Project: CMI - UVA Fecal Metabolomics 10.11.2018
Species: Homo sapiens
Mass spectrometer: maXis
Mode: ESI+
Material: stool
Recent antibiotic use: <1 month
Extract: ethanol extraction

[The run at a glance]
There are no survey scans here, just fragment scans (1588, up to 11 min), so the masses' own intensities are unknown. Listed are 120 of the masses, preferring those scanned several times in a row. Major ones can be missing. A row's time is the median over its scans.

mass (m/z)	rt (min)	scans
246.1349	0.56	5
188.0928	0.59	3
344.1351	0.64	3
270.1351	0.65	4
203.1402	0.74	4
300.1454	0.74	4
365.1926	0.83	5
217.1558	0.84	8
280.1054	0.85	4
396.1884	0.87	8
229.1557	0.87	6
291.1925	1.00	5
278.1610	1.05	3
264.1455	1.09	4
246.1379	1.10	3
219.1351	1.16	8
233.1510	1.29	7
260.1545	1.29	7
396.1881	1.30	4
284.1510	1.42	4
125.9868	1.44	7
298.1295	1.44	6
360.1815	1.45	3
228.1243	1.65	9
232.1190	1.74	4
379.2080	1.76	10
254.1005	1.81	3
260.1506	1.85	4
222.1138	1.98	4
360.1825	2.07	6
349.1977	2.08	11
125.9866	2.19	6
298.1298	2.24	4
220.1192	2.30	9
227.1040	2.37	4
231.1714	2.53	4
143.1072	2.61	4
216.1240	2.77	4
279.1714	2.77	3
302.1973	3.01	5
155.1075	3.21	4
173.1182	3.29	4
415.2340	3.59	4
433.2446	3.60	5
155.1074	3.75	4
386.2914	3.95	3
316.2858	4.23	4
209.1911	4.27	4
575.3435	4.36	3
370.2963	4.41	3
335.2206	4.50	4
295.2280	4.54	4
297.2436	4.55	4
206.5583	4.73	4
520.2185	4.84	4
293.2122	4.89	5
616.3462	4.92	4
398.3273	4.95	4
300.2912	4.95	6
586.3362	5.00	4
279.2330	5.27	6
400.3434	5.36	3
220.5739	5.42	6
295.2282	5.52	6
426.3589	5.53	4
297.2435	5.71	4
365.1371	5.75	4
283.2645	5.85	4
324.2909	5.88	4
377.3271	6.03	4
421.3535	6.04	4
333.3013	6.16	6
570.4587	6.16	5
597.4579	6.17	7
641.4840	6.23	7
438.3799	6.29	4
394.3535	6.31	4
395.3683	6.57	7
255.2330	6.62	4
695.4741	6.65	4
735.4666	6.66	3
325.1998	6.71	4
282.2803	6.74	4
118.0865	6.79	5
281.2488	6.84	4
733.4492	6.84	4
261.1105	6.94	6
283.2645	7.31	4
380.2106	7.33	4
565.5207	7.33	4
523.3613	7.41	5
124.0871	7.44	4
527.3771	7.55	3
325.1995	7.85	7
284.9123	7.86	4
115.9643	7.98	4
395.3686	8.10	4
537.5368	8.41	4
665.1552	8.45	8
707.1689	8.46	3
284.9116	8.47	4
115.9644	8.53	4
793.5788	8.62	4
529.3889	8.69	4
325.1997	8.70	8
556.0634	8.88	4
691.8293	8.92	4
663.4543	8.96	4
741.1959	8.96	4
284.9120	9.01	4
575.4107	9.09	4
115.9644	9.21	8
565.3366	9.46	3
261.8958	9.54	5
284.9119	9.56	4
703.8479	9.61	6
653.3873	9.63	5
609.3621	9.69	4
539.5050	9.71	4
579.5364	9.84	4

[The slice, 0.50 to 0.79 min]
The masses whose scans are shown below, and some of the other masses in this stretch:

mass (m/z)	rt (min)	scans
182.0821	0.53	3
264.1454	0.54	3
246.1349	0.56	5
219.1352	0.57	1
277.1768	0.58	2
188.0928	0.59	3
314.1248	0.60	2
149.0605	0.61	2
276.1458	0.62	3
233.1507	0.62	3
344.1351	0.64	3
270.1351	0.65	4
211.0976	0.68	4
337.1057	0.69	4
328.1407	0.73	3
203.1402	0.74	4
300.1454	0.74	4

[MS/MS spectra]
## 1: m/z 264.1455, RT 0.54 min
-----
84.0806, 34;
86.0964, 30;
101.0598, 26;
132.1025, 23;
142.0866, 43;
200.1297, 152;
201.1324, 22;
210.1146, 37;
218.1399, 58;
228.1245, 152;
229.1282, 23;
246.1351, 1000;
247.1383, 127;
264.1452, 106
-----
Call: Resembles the [M+H]+ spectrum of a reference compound (CCNC(C=O)C(O)C(O)C(O)CO, m/z 208.1179); the precursor differs by +C3H4O. So [M+H]+ of C11H21NO6. The formula is firmer than the structure.
Peak assignments: m/z 84.0806 C5H10N+; m/z 142.0866 C7H12NO2+; m/z 200.1297 C10H18NO3+ (CH2O2 + H2O lost); m/z 228.1245 C11H18NO4+ (2 H2O lost); m/z 246.1351 C11H20NO5+ (H2O lost); m/z 264.1452 C11H22NO6+ precursor

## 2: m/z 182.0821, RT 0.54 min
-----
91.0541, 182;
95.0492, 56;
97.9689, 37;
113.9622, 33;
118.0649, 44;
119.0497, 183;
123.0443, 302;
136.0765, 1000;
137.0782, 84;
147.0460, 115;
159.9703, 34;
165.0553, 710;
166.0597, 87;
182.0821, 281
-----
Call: Ion formula C9H12NO3+; adduct and structure open.
Peak assignments: m/z 91.0541 C7H7+ (C2H5NO3 lost); m/z 95.0492 C6H7O+ (C3H5NO2 lost); m/z 118.0649 C8H8N+ (CH2O2 + H2O lost); m/z 119.0497 C8H7O+ (CH5NO2 lost); m/z 123.0443 C7H7O2+ (C2H5NO lost); m/z 136.0765 C8H10NO+ (CH2O2 lost); m/z 165.0553 C9H9O3+ (NH3 lost); m/z 182.0821 C9H12NO3+ precursor

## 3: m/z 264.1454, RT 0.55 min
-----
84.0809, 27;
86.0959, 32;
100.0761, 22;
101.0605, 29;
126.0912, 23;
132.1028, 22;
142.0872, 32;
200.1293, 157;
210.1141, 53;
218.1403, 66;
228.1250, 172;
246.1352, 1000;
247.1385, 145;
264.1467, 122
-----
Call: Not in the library, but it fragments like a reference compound (CCNC(C=O)C(O)C(O)C(O)CO) offset by +56.0262 = +C3H4O. Ion C11H22NO6+, neutral C11H21NO6. The formula is firmer than the structure.
Peak assignments: m/z 84.0809 C5H10N+; m/z 100.0761 C5H10NO+; m/z 126.0912 C7H12NO+; m/z 142.0872 C7H12NO2+; m/z 200.1293 C10H18NO3+ (CH2O2 + H2O lost); m/z 210.1141 C11H16NO3+ (3 H2O lost); m/z 246.1352 C11H20NO5+ (H2O lost); m/z 264.1467 C11H22NO6+ precursor

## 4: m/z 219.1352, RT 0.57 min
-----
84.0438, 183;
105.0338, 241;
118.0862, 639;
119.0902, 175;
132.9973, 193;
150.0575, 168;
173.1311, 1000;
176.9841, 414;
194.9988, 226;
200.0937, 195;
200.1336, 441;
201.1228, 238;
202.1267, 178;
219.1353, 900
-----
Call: Ion formula probably C9H19N2O4+.

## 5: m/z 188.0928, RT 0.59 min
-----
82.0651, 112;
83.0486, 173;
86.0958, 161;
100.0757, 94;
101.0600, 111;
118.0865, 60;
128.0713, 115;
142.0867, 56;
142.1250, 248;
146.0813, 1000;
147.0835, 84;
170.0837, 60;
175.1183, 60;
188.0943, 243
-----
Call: Ion formula C8H14NO4+; adduct and structure open.
Peak assignments: m/z 82.0651 C5H8N+; m/z 83.0486 C5H7O+; m/z 86.0958 C5H12N+; m/z 100.0757 C5H10NO+ (C3H4O3 lost); m/z 101.0600 C5H9O2+ (C3H5NO2 lost); m/z 118.0865 C5H12NO2+ (C3H2O2 lost); m/z 128.0713 C6H10NO2+ (C2H4O2 lost); m/z 142.0867 C7H12NO2+ (CH2O2 lost); m/z 146.0813 C6H12NO3+ (C2H2O lost); m/z 188.0943 C8H14NO4+ precursor

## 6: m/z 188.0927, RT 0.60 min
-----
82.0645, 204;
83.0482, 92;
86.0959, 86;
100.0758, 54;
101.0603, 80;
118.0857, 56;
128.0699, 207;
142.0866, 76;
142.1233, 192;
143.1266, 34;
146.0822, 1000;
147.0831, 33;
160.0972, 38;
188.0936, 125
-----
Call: Likely formula C8H13NO4 ([M+H]+, ion C8H14NO4+). This scan alone may not settle the call.
Peak assignments: m/z 82.0645 C5H8N+; m/z 86.0959 C5H12N+; m/z 100.0758 C5H10NO+ (C3H4O3 lost); m/z 101.0603 C5H9O2+ (C3H5NO2 lost); m/z 118.0857 C5H12NO2+ (C3H2O2 lost); m/z 142.0866 C7H12NO2+ (CH2O2 lost); m/z 146.0822 C6H12NO3+ (C2H2O lost); m/z 188.0936 C8H14NO4+ precursor

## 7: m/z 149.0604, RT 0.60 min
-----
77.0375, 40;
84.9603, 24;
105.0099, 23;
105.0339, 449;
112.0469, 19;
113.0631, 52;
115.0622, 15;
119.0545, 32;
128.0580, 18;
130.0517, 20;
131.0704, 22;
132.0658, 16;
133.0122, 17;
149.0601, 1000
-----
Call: Ion formula C9H9O2+; adduct and structure open. Possibly formed in the source.
Peak assignments: m/z 105.0339 C7H5O+ (C2H4O lost); m/z 149.0601 C9H9O2+ precursor

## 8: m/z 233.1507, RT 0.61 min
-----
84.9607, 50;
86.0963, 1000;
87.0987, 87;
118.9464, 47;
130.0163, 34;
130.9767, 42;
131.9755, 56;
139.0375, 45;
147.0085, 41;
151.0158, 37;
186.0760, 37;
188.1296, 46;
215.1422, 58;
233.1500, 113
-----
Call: Ion formula C10H21N2O4+; adduct and structure open.
Peak assignments: m/z 86.0963 C5H12N+; m/z 188.1296 C9H18NO3+ (CH3NO lost); m/z 233.1500 C10H21N2O4+ precursor

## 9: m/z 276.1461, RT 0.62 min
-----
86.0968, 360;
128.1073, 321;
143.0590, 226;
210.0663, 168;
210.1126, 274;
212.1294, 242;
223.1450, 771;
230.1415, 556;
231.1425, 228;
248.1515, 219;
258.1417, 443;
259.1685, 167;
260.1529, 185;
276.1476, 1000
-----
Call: Precursor loses CO to 248.1515, CH2O2 to 230.1415, CH2O2 + H2O to 212.1294. Small ions: 128.1073 C7H14NO+, 86.0968 C5H12N+. Possible markers: 86.0968 (leucine or isoleucine immonium). No formula scored well. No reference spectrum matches.

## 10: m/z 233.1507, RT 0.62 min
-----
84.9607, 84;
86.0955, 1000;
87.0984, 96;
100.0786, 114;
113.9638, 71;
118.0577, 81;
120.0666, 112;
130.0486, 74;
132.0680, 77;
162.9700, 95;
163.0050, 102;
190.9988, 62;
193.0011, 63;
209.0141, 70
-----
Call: Likely formula C10H20N2O4 ([M+H]+, ion C10H21N2O4+).

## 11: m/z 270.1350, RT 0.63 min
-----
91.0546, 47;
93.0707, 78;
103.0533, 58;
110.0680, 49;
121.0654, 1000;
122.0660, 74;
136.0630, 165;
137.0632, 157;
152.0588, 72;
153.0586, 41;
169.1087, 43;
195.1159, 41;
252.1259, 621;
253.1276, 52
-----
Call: Ion formula C13H20NO5+; adduct and structure open. This scan alone may not settle the call.
Peak assignments: m/z 91.0546 C7H7+; m/z 93.0707 C7H9+; m/z 121.0654 C8H9O+

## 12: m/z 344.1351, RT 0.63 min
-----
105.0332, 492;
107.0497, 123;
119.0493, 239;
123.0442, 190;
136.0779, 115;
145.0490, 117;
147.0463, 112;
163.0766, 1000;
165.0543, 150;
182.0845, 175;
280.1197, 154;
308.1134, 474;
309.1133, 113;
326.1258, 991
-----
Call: Ion formula C15H22NO8+; adduct and structure open.
Peak assignments: m/z 105.0332 C7H5O+; m/z 107.0497 C7H7O+; m/z 119.0493 C8H7O+; m/z 123.0442 C7H7O2+; m/z 145.0490 C6H9O4+; m/z 163.0766 C10H11O2+; m/z 165.0543 C9H9O3+; m/z 280.1197 C14H18NO5+ (CH2O2 + H2O lost); m/z 308.1134 C15H18NO6+ (2 H2O lost); m/z 326.1258 C15H20NO7+ (H2O lost)

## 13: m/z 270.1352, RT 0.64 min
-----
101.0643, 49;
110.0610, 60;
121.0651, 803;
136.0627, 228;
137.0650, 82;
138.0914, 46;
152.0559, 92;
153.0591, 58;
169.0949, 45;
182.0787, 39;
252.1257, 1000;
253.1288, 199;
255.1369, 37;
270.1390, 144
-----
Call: Ion formula C13H20NO5+; adduct and structure open. This scan alone may not settle the call.

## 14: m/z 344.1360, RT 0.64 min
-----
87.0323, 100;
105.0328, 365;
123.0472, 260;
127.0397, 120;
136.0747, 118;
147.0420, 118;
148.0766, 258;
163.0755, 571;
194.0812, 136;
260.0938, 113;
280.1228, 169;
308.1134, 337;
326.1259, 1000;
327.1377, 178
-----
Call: Likely formula C15H21NO8 ([M+H]+, ion C15H22NO8+).
Chance of each structure for C15H21NO8 [M+H]+: N-(1-deoxy-fructopyranos-1-yl)-tyrosine betaine, O=C(O)C(Cc1ccc(O)cc1)NCC1(O)OCC(O)C(O)C1O: 17%; N-Fructosyl tyrosine, O=C(O)C(Cc1ccc(O)cc1)NCC1(O)OC(CO)C(O)C1O: 9%; other: 74%
Peak assignments: m/z 105.0328 C7H5O+; m/z 127.0397 C6H7O3+; m/z 148.0766 C9H10NO+; m/z 163.0755 C10H11O2+; m/z 194.0812 C10H12NO3+; m/z 260.0938 C14H14NO4+; m/z 308.1134 C15H18NO6+ (2 H2O lost); m/z 326.1259 C15H20NO7+ (H2O lost)

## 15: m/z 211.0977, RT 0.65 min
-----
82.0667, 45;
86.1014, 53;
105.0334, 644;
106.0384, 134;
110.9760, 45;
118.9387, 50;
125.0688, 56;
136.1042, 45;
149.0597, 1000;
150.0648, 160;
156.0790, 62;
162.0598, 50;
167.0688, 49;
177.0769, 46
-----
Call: [M+H]+ of C11H14O4, probably 2-(2-Hydroxyethoxy)ethyl benzoate, O=C(OCCOCCO)c1ccccc1. This scan alone may not settle the call.
Chance of each structure for C11H14O4 [M+H]+: 2-(2-Hydroxyethoxy)ethyl benzoate, O=C(OCCOCCO)c1ccccc1: 77%; other: 23%
Peak assignments: m/z 105.0334 C7H5O+ benzoyl; m/z 149.0597 C9H9O2+ (*CCOC(=O)c1ccccc1)

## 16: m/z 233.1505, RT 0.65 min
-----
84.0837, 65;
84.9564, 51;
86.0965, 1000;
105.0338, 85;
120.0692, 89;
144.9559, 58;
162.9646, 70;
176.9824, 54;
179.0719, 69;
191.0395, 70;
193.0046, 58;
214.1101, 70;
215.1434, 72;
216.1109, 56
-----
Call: Likely formula C10H20N2O4 ([M+H]+, ion C10H21N2O4+). Likely class: Carboxylic acids and derivatives.
Peak assignments: m/z 86.0965 C5H12N+; m/z 105.0338 C7H5O+

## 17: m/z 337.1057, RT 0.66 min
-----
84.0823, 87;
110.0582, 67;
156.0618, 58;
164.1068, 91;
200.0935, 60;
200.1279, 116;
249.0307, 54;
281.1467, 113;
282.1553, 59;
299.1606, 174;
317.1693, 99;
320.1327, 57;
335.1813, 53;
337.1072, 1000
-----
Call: No formula scored well. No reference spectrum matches.

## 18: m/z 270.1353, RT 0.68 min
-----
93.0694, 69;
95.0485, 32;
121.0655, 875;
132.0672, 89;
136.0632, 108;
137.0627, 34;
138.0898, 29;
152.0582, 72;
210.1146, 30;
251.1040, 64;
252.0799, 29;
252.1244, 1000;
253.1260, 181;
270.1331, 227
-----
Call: Ion formula probably C13H20NO5+. This scan alone may not settle the call.
Peak assignments: m/z 93.0694 C7H9+; m/z 121.0655 C8H9O+; m/z 252.1244 C13H18NO4+ (H2O lost); m/z 270.1331 C13H20NO5+ precursor

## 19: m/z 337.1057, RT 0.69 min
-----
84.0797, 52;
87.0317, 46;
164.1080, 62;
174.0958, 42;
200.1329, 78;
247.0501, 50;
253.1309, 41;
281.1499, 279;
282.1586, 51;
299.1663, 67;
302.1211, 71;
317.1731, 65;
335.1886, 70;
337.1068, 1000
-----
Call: Small ions: 164.1080 C10H14NO+. No formula scored well. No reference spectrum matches.

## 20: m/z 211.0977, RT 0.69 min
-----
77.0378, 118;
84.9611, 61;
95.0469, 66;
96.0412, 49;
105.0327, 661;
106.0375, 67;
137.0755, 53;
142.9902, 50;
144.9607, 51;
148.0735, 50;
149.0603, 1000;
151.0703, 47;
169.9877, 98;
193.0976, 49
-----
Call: Ion formula probably C11H15O4+.
Chance of each structure for C11H14O4 [M+H]+: 2-(2-Hydroxyethoxy)ethyl benzoate, O=C(OCCOCCO)c1ccccc1: 21%; 2-(methoxymethoxy)ethyl benzoate, COCOCCOC(=O)c1ccccc1: 3%; other: 76%
Peak assignments: m/z 77.0378 C6H5+; m/z 149.0603 C9H9O2+ (C2H6O2 lost)

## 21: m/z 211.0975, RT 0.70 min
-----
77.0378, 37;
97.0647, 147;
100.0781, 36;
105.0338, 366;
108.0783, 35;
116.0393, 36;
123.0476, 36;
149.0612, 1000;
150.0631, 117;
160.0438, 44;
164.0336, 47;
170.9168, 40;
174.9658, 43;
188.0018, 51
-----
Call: Ion formula C11H15O4+; adduct and structure open. This scan alone may not settle the call.

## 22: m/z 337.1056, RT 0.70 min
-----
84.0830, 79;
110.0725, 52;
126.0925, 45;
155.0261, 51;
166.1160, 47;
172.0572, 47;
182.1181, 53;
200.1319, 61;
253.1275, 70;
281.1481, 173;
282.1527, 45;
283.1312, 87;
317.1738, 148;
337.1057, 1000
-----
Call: Small ions: 126.0925 C7H12NO+. No formula scored well. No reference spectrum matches.

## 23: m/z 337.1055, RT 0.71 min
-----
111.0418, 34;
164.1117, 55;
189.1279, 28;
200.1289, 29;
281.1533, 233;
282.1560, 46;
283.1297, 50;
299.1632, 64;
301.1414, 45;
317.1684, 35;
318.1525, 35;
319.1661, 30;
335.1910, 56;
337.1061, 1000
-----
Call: Ion formula C18H18NaO5+; adduct and structure open. Another ion of the same compound would help confirm this.

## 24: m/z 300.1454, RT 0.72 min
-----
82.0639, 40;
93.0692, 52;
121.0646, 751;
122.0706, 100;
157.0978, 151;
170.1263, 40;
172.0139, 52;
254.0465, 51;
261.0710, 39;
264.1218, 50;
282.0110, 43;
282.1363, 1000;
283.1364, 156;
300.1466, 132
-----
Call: Ion formula probably C14H22NO6+. This scan alone may not settle the call.

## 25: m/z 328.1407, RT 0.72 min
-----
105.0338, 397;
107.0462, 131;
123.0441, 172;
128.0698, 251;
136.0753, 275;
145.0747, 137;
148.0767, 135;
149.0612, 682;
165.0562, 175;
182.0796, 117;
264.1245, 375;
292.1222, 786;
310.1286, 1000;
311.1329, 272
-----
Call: Ion formula probably C15H22NO7+.
Peak assignments: m/z 105.0338 C7H5O+; m/z 123.0441 C7H7O2+; m/z 136.0753 C8H10NO+; m/z 148.0767 C9H10NO+; m/z 264.1245 C14H18NO4+ (CH2O2 + H2O lost); m/z 310.1286 C15H20NO6+ (H2O lost)

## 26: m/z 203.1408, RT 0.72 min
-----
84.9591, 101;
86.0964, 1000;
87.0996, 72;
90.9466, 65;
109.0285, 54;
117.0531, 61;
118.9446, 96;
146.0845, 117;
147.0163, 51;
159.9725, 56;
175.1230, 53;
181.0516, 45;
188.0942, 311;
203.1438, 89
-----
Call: Likely formula C9H18N2O3 ([M+H]+, ion C9H19N2O3+). This scan alone may not settle the call.
Chance of each structure for C9H18N2O3 [M+H]+: Leu-ala, CC(C)CC(N)C(=O)NC(C)C(=O)O: 17%; other: 83%
Peak assignments: m/z 86.0964 C5H12N+; m/z 109.0285 C6H5O2+

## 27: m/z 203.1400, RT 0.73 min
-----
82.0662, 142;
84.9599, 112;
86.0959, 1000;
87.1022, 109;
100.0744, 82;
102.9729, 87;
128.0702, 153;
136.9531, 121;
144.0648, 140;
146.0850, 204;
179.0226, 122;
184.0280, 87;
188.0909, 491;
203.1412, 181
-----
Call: Ion formula probably C9H19N2O3+.

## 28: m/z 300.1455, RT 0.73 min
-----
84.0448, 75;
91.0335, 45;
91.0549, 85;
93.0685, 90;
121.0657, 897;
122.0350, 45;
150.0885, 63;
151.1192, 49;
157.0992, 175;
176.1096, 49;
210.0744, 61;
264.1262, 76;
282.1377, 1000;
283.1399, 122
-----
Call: Ion formula probably C14H22NO6+. This scan alone may not settle the call.

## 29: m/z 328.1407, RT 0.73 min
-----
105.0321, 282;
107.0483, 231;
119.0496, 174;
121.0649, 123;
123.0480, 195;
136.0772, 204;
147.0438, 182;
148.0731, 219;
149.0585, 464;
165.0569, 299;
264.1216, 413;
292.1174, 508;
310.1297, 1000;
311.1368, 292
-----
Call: Likely formula C15H21NO7 ([M+H]+, ion C15H22NO7+). This scan alone may not settle the call.
Peak assignments: m/z 119.0496 C8H7O+; m/z 121.0649 C8H9O+; m/z 147.0438 C9H7O2+; m/z 165.0569 C12H7N+•; m/z 292.1174 C15H18NO5+ (2 H2O lost); m/z 310.1297 C15H20NO6+ (H2O lost); m/z 311.1368 C15H21NO6+•

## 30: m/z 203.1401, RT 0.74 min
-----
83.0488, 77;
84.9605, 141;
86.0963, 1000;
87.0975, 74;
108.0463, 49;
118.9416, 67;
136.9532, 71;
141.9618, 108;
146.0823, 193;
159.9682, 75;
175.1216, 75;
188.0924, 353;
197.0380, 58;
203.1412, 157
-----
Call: Likely formula C9H18N2O3 ([M+H]+, ion C9H19N2O3+).
Chance of each structure for C9H18N2O3 [M+H]+: Leu-ala, CC(C)CC(N)C(=O)NC(C)C(=O)O: 22%; other: 78%
Peak assignments: m/z 83.0488 C5H7O+; m/z 86.0963 C5H12N+; m/z 146.0823 C6H12NO3+ (C3H7N lost); m/z 203.1412 C9H19N2O3+ precursor

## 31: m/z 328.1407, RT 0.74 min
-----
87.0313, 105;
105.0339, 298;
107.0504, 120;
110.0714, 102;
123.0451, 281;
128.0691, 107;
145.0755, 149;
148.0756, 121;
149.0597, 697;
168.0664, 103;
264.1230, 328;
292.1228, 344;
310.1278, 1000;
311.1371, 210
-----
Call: Ion formula probably C15H22NO7+.
Peak assignments: m/z 105.0339 C7H5O+; m/z 107.0504 C7H7O+; m/z 123.0451 C7H7O2+; m/z 148.0756 C9H10NO+; m/z 149.0597 C9H9O2+; m/z 168.0664 C8H10NO3+; m/z 264.1230 C14H18NO4+ (CH2O2 + H2O lost); m/z 310.1278 C15H20NO6+ (H2O lost); m/z 311.1371 C15H21NO6+•

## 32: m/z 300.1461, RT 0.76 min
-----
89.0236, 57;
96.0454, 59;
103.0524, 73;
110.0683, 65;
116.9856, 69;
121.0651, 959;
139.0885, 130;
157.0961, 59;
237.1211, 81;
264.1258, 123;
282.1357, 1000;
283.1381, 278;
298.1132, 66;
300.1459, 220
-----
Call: Ion formula probably C14H22NO6+. This scan alone may not settle the call.
Peak assignments: m/z 89.0236 C3H5O3+; m/z 96.0454 C5H6NO+; m/z 121.0651 C8H9O+; m/z 282.1357 C14H20NO5+ (H2O lost); m/z 300.1459 C14H22NO6+ precursor

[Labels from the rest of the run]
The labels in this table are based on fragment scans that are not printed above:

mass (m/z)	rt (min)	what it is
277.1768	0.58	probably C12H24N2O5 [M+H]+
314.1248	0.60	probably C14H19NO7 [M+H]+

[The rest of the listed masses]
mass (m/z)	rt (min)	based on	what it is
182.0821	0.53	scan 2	C9H12NO3+
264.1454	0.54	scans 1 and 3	probably C11H21NO6 [M+H]+
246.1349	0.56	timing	probably [M+H-H2O]+ of the molecule that gives 264.1454 (C11H21NO6)
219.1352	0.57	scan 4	tentatively C9H19N2O4+
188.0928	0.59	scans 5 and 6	probably C8H13NO4 [M+H]+
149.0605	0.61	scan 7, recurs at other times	C9H9O2+ (perhaps background, or a peak's tail)
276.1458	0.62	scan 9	unassigned
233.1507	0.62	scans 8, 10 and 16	probably C10H20N2O4 [M+H]+
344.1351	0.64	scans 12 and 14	probably C15H21NO8 [M+H]+
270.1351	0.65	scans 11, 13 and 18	probably C13H20NO5+
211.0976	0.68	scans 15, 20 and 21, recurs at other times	likely 2-(2-Hydroxyethoxy)ethyl benzoate, C11H14O4 [M+H]+, usually a lab contaminant (perhaps background, or a peak's tail)
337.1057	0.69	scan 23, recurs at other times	probably C18H18NaO5+ (perhaps background, or a peak's tail)
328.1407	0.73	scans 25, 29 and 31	probably C15H21NO7 [M+H]+
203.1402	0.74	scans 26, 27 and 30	probably C9H18N2O3 [M+H]+
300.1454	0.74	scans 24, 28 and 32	tentatively C14H22NO6+

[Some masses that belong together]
- At 0.54 min, 2 masses probably come from one molecule, C11H21NO6: 264.1454 [M+H]+ and 246.1349 [M+H-H2O]+.